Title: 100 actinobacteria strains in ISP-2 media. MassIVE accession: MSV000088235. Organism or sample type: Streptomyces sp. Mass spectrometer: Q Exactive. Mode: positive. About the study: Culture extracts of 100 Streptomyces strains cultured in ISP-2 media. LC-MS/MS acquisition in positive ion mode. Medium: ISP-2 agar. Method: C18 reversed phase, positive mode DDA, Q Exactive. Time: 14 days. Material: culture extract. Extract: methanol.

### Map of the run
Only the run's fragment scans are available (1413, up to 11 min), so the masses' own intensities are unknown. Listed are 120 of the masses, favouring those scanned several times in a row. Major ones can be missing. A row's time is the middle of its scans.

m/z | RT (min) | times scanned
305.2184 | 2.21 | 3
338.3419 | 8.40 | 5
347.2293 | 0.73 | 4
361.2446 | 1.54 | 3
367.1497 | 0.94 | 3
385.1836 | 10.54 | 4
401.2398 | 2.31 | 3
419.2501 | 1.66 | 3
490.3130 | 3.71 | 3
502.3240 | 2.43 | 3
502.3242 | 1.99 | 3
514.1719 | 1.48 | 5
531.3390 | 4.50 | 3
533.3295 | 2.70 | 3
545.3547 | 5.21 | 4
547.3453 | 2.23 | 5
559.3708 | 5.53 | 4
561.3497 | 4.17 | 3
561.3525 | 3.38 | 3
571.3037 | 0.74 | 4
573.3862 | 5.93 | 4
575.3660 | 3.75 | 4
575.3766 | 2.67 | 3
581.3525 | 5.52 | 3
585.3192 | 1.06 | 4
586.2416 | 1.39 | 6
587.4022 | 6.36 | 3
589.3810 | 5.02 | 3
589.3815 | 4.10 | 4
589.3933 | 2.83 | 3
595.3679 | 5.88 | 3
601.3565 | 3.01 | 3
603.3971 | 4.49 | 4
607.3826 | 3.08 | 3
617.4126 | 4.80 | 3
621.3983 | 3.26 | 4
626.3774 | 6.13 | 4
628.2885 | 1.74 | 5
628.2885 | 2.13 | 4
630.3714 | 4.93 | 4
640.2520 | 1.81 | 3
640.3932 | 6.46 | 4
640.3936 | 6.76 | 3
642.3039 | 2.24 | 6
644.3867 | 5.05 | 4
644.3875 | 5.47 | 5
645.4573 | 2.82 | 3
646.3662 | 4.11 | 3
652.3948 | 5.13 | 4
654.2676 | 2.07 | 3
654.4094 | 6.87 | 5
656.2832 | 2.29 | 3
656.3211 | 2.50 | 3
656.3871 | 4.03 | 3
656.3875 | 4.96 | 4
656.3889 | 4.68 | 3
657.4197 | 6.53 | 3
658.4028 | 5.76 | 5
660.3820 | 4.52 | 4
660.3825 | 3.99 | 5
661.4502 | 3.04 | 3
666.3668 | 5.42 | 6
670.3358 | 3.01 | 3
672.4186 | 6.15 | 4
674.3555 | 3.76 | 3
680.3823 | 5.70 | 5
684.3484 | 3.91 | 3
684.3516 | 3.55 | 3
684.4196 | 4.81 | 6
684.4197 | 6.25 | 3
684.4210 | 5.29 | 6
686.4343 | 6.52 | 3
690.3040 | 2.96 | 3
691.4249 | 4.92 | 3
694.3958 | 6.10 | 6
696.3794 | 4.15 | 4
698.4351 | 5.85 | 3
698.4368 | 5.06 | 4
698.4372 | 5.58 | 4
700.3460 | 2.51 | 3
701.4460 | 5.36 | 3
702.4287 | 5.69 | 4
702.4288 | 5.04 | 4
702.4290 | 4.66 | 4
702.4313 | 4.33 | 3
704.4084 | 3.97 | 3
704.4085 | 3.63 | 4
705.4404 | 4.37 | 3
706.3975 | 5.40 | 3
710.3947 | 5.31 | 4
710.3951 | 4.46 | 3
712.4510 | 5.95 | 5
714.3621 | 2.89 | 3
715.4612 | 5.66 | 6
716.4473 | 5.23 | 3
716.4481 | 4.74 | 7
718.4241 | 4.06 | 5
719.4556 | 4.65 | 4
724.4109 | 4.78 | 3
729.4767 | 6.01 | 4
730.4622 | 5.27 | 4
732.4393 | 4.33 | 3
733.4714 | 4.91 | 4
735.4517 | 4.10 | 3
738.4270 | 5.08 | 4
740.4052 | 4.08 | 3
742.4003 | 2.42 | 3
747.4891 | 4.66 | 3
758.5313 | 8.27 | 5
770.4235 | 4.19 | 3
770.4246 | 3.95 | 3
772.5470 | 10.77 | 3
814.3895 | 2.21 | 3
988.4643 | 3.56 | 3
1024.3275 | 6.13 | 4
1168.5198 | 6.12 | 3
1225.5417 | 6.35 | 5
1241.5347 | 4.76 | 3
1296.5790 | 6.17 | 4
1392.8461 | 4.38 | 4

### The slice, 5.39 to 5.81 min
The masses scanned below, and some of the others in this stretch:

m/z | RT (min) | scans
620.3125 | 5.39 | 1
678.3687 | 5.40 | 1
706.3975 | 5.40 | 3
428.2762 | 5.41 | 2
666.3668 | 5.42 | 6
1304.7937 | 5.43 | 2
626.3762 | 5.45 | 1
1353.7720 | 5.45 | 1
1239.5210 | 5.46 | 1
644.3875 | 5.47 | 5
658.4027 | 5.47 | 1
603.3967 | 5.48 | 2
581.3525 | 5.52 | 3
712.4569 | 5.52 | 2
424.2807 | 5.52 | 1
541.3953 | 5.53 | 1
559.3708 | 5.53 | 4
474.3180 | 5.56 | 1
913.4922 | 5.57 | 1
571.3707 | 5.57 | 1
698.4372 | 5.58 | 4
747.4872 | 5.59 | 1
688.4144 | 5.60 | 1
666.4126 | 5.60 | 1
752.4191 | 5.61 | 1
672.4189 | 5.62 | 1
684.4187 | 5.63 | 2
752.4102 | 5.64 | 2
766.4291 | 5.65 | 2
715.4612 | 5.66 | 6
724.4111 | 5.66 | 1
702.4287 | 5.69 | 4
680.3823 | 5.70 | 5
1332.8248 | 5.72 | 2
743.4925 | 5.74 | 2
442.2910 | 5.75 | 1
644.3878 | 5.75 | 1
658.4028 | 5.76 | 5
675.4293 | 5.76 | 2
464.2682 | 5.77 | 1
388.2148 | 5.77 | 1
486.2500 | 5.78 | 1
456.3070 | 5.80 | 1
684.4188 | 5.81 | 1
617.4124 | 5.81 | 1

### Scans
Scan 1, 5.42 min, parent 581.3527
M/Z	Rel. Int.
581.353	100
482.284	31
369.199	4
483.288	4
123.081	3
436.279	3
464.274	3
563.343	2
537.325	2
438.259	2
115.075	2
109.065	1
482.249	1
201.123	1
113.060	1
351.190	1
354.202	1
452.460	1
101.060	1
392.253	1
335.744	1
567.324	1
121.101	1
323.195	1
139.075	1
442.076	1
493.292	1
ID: Best ion formula, uncertain: C27H50N4NaO8+.
Annotated peaks: 115.075 C6H11O2+; 123.081 C8H11O+; 537.325 C25H46N4NaO7+ (C2H4O lost); 563.343 C27H48N4NaO7+ (H2O lost); 581.353 precursor

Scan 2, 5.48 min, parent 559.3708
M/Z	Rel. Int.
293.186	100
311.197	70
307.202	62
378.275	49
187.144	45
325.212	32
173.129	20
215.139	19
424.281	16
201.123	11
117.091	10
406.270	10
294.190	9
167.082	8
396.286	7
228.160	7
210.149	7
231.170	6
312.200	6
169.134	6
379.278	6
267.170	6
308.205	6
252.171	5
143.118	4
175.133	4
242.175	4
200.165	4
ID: Best ion formula, uncertain: C27H51N4O8+. This scan alone may not settle the call.
Annotated peaks: 117.091 C6H13O2+; 143.118 C7H15N2O+; 167.082 C8H11N2O2+; 169.134 C9H17N2O+; 173.129 C8H17N2O2+; 187.144 C9H19N2O2+; 210.149 C12H20NO2+; 215.139 C10H19N2O3+; 228.160 C12H22NO3+; 231.170 C11H23N2O3+; 242.175 C13H24NO3+; 252.171 C13H22N3O2+; 267.170 C14H23N2O3+; 293.186 C16H25N2O3+; 307.202 C17H27N2O3+; 311.197 C16H27N2O4+; 325.212 C17H29N2O4+; 378.275 C21H36N3O3+; 396.286 C21H38N3O4+; 424.281 C22H38N3O5+

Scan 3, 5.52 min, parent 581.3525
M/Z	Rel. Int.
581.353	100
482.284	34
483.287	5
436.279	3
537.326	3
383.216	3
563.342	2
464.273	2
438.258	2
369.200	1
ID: Best ion formula, uncertain: C27H50N4NaO8+.
Annotated peaks: 563.342 C27H48N4NaO7+ (H2O lost); 581.353 precursor

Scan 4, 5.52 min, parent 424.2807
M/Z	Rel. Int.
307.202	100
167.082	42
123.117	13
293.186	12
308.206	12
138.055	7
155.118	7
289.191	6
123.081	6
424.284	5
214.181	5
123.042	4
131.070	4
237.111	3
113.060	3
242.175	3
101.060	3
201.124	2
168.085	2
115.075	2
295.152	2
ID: Best ion formula, uncertain: C22H38N3O5+.
Annotated peaks: 123.081 C8H11O+; 123.117 C9H15+; 138.055 C7H8NO2+; 155.118 C8H15N2O+; 167.082 C8H11N2O2+; 214.181 C12H24NO2+; 289.191 C17H25N2O2+; 293.186 C16H25N2O3+; 307.202 C17H27N2O3+; 424.284 precursor

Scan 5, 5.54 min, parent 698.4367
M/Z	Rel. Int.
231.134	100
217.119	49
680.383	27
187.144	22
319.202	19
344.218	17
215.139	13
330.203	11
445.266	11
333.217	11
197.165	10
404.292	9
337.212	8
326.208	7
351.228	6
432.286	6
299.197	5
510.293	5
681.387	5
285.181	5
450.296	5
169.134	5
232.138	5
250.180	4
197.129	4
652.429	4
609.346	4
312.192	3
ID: Best ion formula, uncertain: C34H60N5O10+. Another ion of the same compound would help confirm this.
Annotated peaks: 169.134 C9H17N2O+; 187.144 C9H19N2O2+; 197.129 C10H17N2O2+; 197.165 C11H21N2O+; 215.139 C10H19N2O3+; 217.119 C9H17N2O4+; 231.134 C10H19N2O4+; 250.180 C15H24NO2+; 285.181 C14H25N2O4+; 299.197 C15H27N2O4+; 319.202 C18H27N2O3+; 326.208 C16H28N3O4+; 330.203 C15H28N3O5+; 333.217 C19H29N2O3+; 337.212 C18H29N2O4+; 344.218 C16H30N3O5+; 351.228 C19H31N2O4+; 404.292 C23H38N3O3+; 432.286 C24H38N3O4+; 445.266 C20H37N4O7+; 450.296 C24H40N3O5+; 510.293 C24H40N5O7+; 652.429 C33H58N5O8+ (CH2O2 lost)

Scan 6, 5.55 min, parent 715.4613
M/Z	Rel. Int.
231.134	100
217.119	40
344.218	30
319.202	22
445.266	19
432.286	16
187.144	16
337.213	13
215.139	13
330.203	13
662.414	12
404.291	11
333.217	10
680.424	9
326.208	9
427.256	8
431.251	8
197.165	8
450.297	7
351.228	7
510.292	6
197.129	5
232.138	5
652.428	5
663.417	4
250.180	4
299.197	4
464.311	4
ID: Ion C34H63N6O10+, likely [M+NH4]+ of C34H59N5O10; structure open.
Annotated peaks: 187.144 C9H19N2O2+; 197.129 C10H17N2O2+; 197.165 C11H21N2O+; 215.139 C10H19N2O3+; 319.202 C18H27N2O3+; 326.208 C16H28N3O4+; 330.203 C15H28N3O5+; 333.217 C19H29N2O3+; 344.218 C16H30N3O5+; 404.291 C23H38N3O3+; 431.251 C19H35N4O7+; 432.286 C24H38N3O4+; 445.266 C20H37N4O7+; 450.297 C24H40N3O5+; 510.292 C24H40N5O7+; 652.428 C33H58N5O8+ (CH5NO2 lost); 662.414 C34H56N5O8+ (2 H2O + NH3 lost); 680.424 C34H58N5O9+ (H2O + NH3 lost)

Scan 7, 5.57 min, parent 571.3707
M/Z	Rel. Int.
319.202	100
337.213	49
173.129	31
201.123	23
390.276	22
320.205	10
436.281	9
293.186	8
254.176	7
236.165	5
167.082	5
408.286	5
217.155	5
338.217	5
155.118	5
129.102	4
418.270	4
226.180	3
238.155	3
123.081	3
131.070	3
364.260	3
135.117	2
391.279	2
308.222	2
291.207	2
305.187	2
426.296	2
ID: Candidate ion formulas, none certain: C28H51N4O8+ 0.22.

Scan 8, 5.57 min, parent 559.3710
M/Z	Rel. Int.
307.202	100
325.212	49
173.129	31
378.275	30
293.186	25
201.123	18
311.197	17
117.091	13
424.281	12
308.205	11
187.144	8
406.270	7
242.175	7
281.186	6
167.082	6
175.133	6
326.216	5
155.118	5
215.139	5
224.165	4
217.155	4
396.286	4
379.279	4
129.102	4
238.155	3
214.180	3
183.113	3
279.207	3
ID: Composition C27H51N4O8+; not identified further. This scan alone may not settle the call.
Annotated peaks: 117.091 C6H13O2+; 129.102 C6H13N2O+; 155.118 C8H15N2O+; 167.082 C8H11N2O2+; 173.129 C8H17N2O2+; 187.144 C9H19N2O2+; 215.139 C10H19N2O3+; 217.155 C10H21N2O3+; 224.165 C13H22NO2+; 242.175 C13H24NO3+; 281.186 C15H25N2O3+; 293.186 C16H25N2O3+; 307.202 C17H27N2O3+; 311.197 C16H27N2O4+; 325.212 C17H29N2O4+; 378.275 C21H36N3O3+; 396.286 C21H38N3O4+; 424.281 C22H38N3O5+

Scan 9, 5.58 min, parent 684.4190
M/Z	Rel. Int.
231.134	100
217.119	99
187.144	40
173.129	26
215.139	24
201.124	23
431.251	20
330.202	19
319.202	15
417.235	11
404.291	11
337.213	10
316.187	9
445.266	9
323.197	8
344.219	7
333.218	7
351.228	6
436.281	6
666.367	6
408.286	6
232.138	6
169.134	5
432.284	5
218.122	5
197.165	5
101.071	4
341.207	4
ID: Best ion formula, uncertain: C33H58N5O10+.
Annotated peaks: 169.134 C9H17N2O+; 173.129 C8H17N2O2+; 187.144 C9H19N2O2+; 197.165 C11H21N2O+; 215.139 C10H19N2O3+; 217.119 C9H17N2O4+; 231.134 C10H19N2O4+; 316.187 C14H26N3O5+; 319.202 C18H27N2O3+; 323.197 C17H27N2O4+; 330.202 C15H28N3O5+; 333.218 C19H29N2O3+; 337.213 C18H29N2O4+; 344.219 C16H30N3O5+; 351.228 C19H31N2O4+; 404.291 C23H38N3O3+; 408.286 C22H38N3O4+; 417.235 C18H33N4O7+; 431.251 C19H35N4O7+; 432.284 C24H38N3O4+; 436.281 C23H38N3O5+; 445.266 C20H37N4O7+

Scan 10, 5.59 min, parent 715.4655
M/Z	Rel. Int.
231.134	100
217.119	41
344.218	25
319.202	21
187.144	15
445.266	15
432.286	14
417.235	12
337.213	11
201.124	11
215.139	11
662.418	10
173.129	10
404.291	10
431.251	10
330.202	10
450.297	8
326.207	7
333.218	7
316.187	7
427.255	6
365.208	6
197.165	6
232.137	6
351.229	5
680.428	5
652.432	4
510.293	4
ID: Ion C34H63N6O10+, likely [M+NH4]+ of C34H59N5O10; structure open.
Annotated peaks: 173.129 C8H17N2O2+; 187.144 C9H19N2O2+; 197.165 C11H21N2O+; 215.139 C10H19N2O3+; 316.187 C14H26N3O5+; 319.202 C18H27N2O3+; 326.207 C16H28N3O4+; 330.202 C15H28N3O5+; 333.218 C19H29N2O3+; 344.218 C16H30N3O5+; 404.291 C23H38N3O3+; 417.235 C18H33N4O7+; 431.251 C19H35N4O7+; 432.286 C24H38N3O4+; 445.266 C20H37N4O7+; 450.297 C24H40N3O5+; 510.293 C24H40N5O7+; 662.418 C30H58N6O10+•

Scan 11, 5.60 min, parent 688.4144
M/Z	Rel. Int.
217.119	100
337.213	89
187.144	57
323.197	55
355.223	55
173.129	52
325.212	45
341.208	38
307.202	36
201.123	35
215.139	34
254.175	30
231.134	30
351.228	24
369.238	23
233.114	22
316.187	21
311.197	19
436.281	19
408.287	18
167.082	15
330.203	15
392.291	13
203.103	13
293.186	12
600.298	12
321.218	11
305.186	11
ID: Best ion formula, uncertain: C32H58N5O11+. Another ion of the same compound would help confirm this.
Annotated peaks: 167.082 C8H11N2O2+; 173.129 C8H17N2O2+; 187.144 C9H19N2O2+; 203.103 C8H15N2O4+; 215.139 C10H19N2O3+; 217.119 C9H17N2O4+; 231.134 C10H19N2O4+; 233.114 C9H17N2O5+; 254.175 C14H24NO3+; 293.186 C16H25N2O3+; 305.186 C17H25N2O3+; 307.202 C17H27N2O3+; 311.197 C16H27N2O4+; 316.187 C14H26N3O5+; 321.218 C18H29N2O3+; 323.197 C17H27N2O4+; 325.212 C17H29N2O4+; 330.203 C15H28N3O5+; 337.213 C18H29N2O4+; 341.208 C17H29N2O5+; 351.228 C19H31N2O4+; 355.223 C18H31N2O5+; 369.238 C19H33N2O5+; 392.291 C22H38N3O3+; 408.287 C22H38N3O4+; 436.281 C23H38N3O5+; 600.298 C27H44N4O11+•

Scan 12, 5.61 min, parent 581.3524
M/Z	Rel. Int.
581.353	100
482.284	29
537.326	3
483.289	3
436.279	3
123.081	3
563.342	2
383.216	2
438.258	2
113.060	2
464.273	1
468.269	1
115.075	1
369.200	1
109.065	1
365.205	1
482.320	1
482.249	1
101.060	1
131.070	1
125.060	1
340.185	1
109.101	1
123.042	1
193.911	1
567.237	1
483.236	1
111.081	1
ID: Best ion formula, uncertain: C27H50N4NaO8+.
Annotated peaks: 113.060 C6H9O2+; 123.081 C8H11O+; 563.342 C27H48N4NaO7+ (H2O lost); 581.353 precursor

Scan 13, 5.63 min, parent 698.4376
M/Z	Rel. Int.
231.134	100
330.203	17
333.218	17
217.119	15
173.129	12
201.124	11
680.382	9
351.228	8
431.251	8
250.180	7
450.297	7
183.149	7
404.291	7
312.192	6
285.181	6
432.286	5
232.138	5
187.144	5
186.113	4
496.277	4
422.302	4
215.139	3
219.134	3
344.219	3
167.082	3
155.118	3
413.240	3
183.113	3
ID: Comes out with scan 6, and together they fit one molecule, C34H59N5O10, as [M+NH4]+ there and [M+H]+ here. That would make the ion C34H60N5O10+.
Annotated peaks: 173.129 C8H17N2O2+; 183.149 C10H19N2O+; 186.113 C9H16NO3+; 187.144 C9H19N2O2+; 217.119 C9H17N2O4+; 231.134 C10H19N2O4+; 250.180 C15H24NO2+; 285.181 C14H25N2O4+; 312.192 C15H26N3O4+; 330.203 C15H28N3O5+; 333.218 C19H29N2O3+; 351.228 C19H31N2O4+; 404.291 C23H38N3O3+; 431.251 C19H35N4O7+; 432.286 C24H38N3O4+; 450.297 C24H40N3O5+

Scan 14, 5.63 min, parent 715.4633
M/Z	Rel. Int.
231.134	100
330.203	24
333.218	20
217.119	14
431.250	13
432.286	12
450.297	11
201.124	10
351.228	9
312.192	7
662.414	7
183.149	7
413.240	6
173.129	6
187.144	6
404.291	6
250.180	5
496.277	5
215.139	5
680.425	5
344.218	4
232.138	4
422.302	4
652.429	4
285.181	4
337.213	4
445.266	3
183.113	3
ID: Ion C34H63N6O10+, likely [M+NH4]+ of C34H59N5O10; structure open.
Annotated peaks: 173.129 C8H17N2O2+; 183.149 C10H19N2O+; 187.144 C9H19N2O2+; 215.139 C10H19N2O3+; 250.180 C15H24NO2+; 312.192 C15H26N3O4+; 330.203 C15H28N3O5+; 333.218 C19H29N2O3+; 344.218 C16H30N3O5+; 404.291 C23H38N3O3+; 422.302 C23H40N3O4+; 431.250 C19H35N4O7+; 432.286 C24H38N3O4+; 450.297 C24H40N3O5+; 496.277 C23H38N5O7+; 662.414 C34H56N5O8+ (2 H2O + NH3 lost); 680.425 C34H58N5O9+ (H2O + NH3 lost)

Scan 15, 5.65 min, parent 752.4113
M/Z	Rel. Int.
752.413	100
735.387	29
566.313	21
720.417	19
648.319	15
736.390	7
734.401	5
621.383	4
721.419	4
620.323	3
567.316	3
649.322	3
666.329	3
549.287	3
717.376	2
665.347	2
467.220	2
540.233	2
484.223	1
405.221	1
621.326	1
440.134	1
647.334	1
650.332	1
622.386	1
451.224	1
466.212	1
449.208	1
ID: Ion C40H53F3N7O4+; neutral C40H52F3N7O4, RDBE 17; structure open.
Annotated peaks: 549.287 C31H38FN4O4+; 620.323 C35H41F3N5O2+; 717.376 C40H48F3N6O3+ (H2O + NH3 lost); 734.401 C40H51F3N7O3+ (H2O lost); 735.387 C40H50F3N6O4+ (NH3 lost); 752.413 precursor

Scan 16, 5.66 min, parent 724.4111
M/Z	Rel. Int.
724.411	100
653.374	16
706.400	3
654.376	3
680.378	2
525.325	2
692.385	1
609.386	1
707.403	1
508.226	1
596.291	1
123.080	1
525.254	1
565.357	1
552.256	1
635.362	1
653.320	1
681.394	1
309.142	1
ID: Mass differences fit H2O to 706.400. Candidate ion formulas, none certain: C45H53F3N3O2+ 0.41.

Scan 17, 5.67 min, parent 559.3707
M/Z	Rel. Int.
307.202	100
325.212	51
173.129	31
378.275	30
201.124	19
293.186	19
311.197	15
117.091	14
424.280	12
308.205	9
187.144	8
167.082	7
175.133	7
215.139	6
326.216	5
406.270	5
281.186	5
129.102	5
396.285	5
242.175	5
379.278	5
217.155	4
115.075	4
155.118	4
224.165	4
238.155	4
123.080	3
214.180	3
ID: By mass alone: 167.082 C8H11N2O2+, 117.091 C6H13O2+.

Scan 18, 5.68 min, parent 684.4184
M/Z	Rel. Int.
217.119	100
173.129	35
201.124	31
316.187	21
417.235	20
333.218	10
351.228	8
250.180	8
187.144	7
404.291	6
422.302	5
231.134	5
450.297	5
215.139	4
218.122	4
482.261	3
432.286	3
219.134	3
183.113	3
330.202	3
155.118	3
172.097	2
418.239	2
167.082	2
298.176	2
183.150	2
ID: Ion C33H58N5O10+, likely [M+H]+ of C33H57N5O10; structure open.
Annotated peaks: 173.129 C8H17N2O2+; 187.144 C9H19N2O2+; 215.139 C10H19N2O3+; 217.119 C9H17N2O4+; 231.134 C10H19N2O4+; 250.180 C15H24NO2+; 316.187 C14H26N3O5+; 333.218 C19H29N2O3+; 351.228 C19H31N2O4+; 404.291 C23H38N3O3+; 417.235 C18H33N4O7+; 422.302 C23H40N3O4+; 450.297 C24H40N3O5+

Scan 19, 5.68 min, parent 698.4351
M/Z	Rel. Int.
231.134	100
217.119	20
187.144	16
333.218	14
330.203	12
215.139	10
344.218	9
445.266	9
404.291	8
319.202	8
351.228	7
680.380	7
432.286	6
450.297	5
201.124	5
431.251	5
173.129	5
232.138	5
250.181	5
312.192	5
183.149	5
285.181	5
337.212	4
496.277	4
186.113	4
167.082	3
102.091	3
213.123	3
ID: Elutes with scan 6, and together they fit one molecule, C34H59N5O10, as [M+NH4]+ there and [M+H]+ here. That would make the ion C34H60N5O10+.
Annotated peaks: 173.129 C8H17N2O2+; 183.149 C10H19N2O+; 187.144 C9H19N2O2+; 215.139 C10H19N2O3+; 217.119 C9H17N2O4+; 231.134 C10H19N2O4+; 250.181 C15H24NO2+; 285.181 C14H25N2O4+; 312.192 C15H26N3O4+; 319.202 C18H27N2O3+; 330.203 C15H28N3O5+; 333.218 C19H29N2O3+; 337.212 C18H29N2O4+; 344.218 C16H30N3O5+; 351.228 C19H31N2O4+; 404.291 C23H38N3O3+; 431.251 C19H35N4O7+; 432.286 C24H38N3O4+; 445.266 C20H37N4O7+; 450.297 C24H40N3O5+

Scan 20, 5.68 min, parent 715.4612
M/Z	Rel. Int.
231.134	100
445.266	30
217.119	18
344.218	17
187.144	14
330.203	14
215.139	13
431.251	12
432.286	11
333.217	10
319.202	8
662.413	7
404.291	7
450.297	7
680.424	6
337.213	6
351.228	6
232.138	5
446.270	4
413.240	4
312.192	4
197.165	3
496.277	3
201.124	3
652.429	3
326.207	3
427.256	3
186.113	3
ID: Ion C34H63N6O10+, likely [M+NH4]+ of C34H59N5O10; structure open.
Annotated peaks: 187.144 C9H19N2O2+; 215.139 C10H19N2O3+; 319.202 C18H27N2O3+; 330.203 C15H28N3O5+; 333.217 C19H29N2O3+; 344.218 C16H30N3O5+; 404.291 C23H38N3O3+; 431.251 C19H35N4O7+; 432.286 C24H38N3O4+; 445.266 C20H37N4O7+; 450.297 C24H40N3O5+; 662.413 C34H56N5O8+ (2 H2O + NH3 lost); 680.424 C34H58N5O9+ (H2O + NH3 lost)

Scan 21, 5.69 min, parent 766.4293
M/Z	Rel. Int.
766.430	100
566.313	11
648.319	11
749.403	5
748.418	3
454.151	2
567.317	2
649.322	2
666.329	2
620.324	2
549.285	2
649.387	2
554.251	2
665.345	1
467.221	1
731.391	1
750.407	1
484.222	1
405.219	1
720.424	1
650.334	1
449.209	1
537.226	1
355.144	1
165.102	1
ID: Mass differences fit NH3 to 749.403, H2O to 748.418, H2O + NH3 to 731.391.

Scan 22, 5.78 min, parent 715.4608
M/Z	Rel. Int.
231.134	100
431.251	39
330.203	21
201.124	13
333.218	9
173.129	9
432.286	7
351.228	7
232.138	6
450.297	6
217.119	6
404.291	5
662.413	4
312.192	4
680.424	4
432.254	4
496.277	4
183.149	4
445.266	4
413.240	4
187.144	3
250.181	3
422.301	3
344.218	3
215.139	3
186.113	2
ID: Ion C34H63N6O10+, likely [M+NH4]+ of C34H59N5O10; structure open.
Annotated peaks: 173.129 C8H17N2O2+; 312.192 C15H26N3O4+; 330.203 C15H28N3O5+; 333.218 C19H29N2O3+; 404.291 C23H38N3O3+; 431.251 C19H35N4O7+; 432.286 C24H38N3O4+; 450.297 C24H40N3O5+; 496.277 C23H38N5O7+; 662.413 C34H56N5O8+ (2 H2O + NH3 lost); 680.424 C34H58N5O9+ (H2O + NH3 lost)

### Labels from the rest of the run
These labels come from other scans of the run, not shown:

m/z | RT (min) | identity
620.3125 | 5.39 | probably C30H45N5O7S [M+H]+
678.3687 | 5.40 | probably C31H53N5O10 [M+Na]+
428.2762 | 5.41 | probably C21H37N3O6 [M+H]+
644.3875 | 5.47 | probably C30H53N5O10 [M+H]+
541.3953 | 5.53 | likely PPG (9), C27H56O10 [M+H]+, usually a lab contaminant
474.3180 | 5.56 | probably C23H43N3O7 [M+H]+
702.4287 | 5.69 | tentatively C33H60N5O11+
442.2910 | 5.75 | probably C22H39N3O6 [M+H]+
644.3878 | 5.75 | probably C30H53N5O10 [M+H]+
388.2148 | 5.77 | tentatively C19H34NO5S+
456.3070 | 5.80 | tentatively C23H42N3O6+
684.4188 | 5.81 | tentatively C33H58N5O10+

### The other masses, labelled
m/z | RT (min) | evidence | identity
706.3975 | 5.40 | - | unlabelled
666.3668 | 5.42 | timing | probably [M+Na]+ of the molecule that gives 644.3875 (C30H53N5O10)
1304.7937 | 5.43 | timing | probably [2M+NH4]+ of the molecule that gives 644.3875 (C30H53N5O10)
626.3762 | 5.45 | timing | probably [M+H-H2O]+ of the molecule that gives 644.3875 (C30H53N5O10)
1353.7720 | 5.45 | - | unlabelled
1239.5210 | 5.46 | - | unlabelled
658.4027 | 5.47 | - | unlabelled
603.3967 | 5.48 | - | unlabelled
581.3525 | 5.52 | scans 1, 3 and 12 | tentatively C27H50N4NaO8+
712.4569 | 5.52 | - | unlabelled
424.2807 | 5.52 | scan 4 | tentatively C22H38N3O5+
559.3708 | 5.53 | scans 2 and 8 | tentatively C27H51N4O8+
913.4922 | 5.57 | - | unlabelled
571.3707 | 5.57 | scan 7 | unlabelled
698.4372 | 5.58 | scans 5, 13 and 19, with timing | probably [M+H]+ of the molecule that gives 715.4612 (C34H59N5O10)
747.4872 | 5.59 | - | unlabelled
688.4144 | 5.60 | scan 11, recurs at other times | tentatively C32H58N5O11+ (perhaps background, or a peak's tail)
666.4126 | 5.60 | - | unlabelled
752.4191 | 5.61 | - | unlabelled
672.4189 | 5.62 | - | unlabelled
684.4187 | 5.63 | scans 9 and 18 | probably C33H57N5O10 [M+H]+
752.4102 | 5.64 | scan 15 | C40H53F3N7O4+
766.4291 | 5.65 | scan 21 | unlabelled
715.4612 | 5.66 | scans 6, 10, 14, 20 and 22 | probably C34H59N5O10 [M+NH4]+
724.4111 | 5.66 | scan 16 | unlabelled
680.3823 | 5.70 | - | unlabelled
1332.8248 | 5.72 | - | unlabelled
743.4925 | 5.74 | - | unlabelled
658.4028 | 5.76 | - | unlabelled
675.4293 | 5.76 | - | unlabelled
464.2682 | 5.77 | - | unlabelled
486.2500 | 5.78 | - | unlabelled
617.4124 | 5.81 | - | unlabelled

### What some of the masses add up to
- At 5.47 min, 4 masses probably come from one molecule, C30H53N5O10: 644.3875 [M+H]+, 666.3668 [M+Na]+, 626.3762 [M+H-H2O]+ and 1304.7937 [2M+NH4]+.
- At 5.66 min, 2 masses probably come from one molecule, C34H59N5O10: 715.4612 [M+NH4]+ and 698.4372 [M+H]+.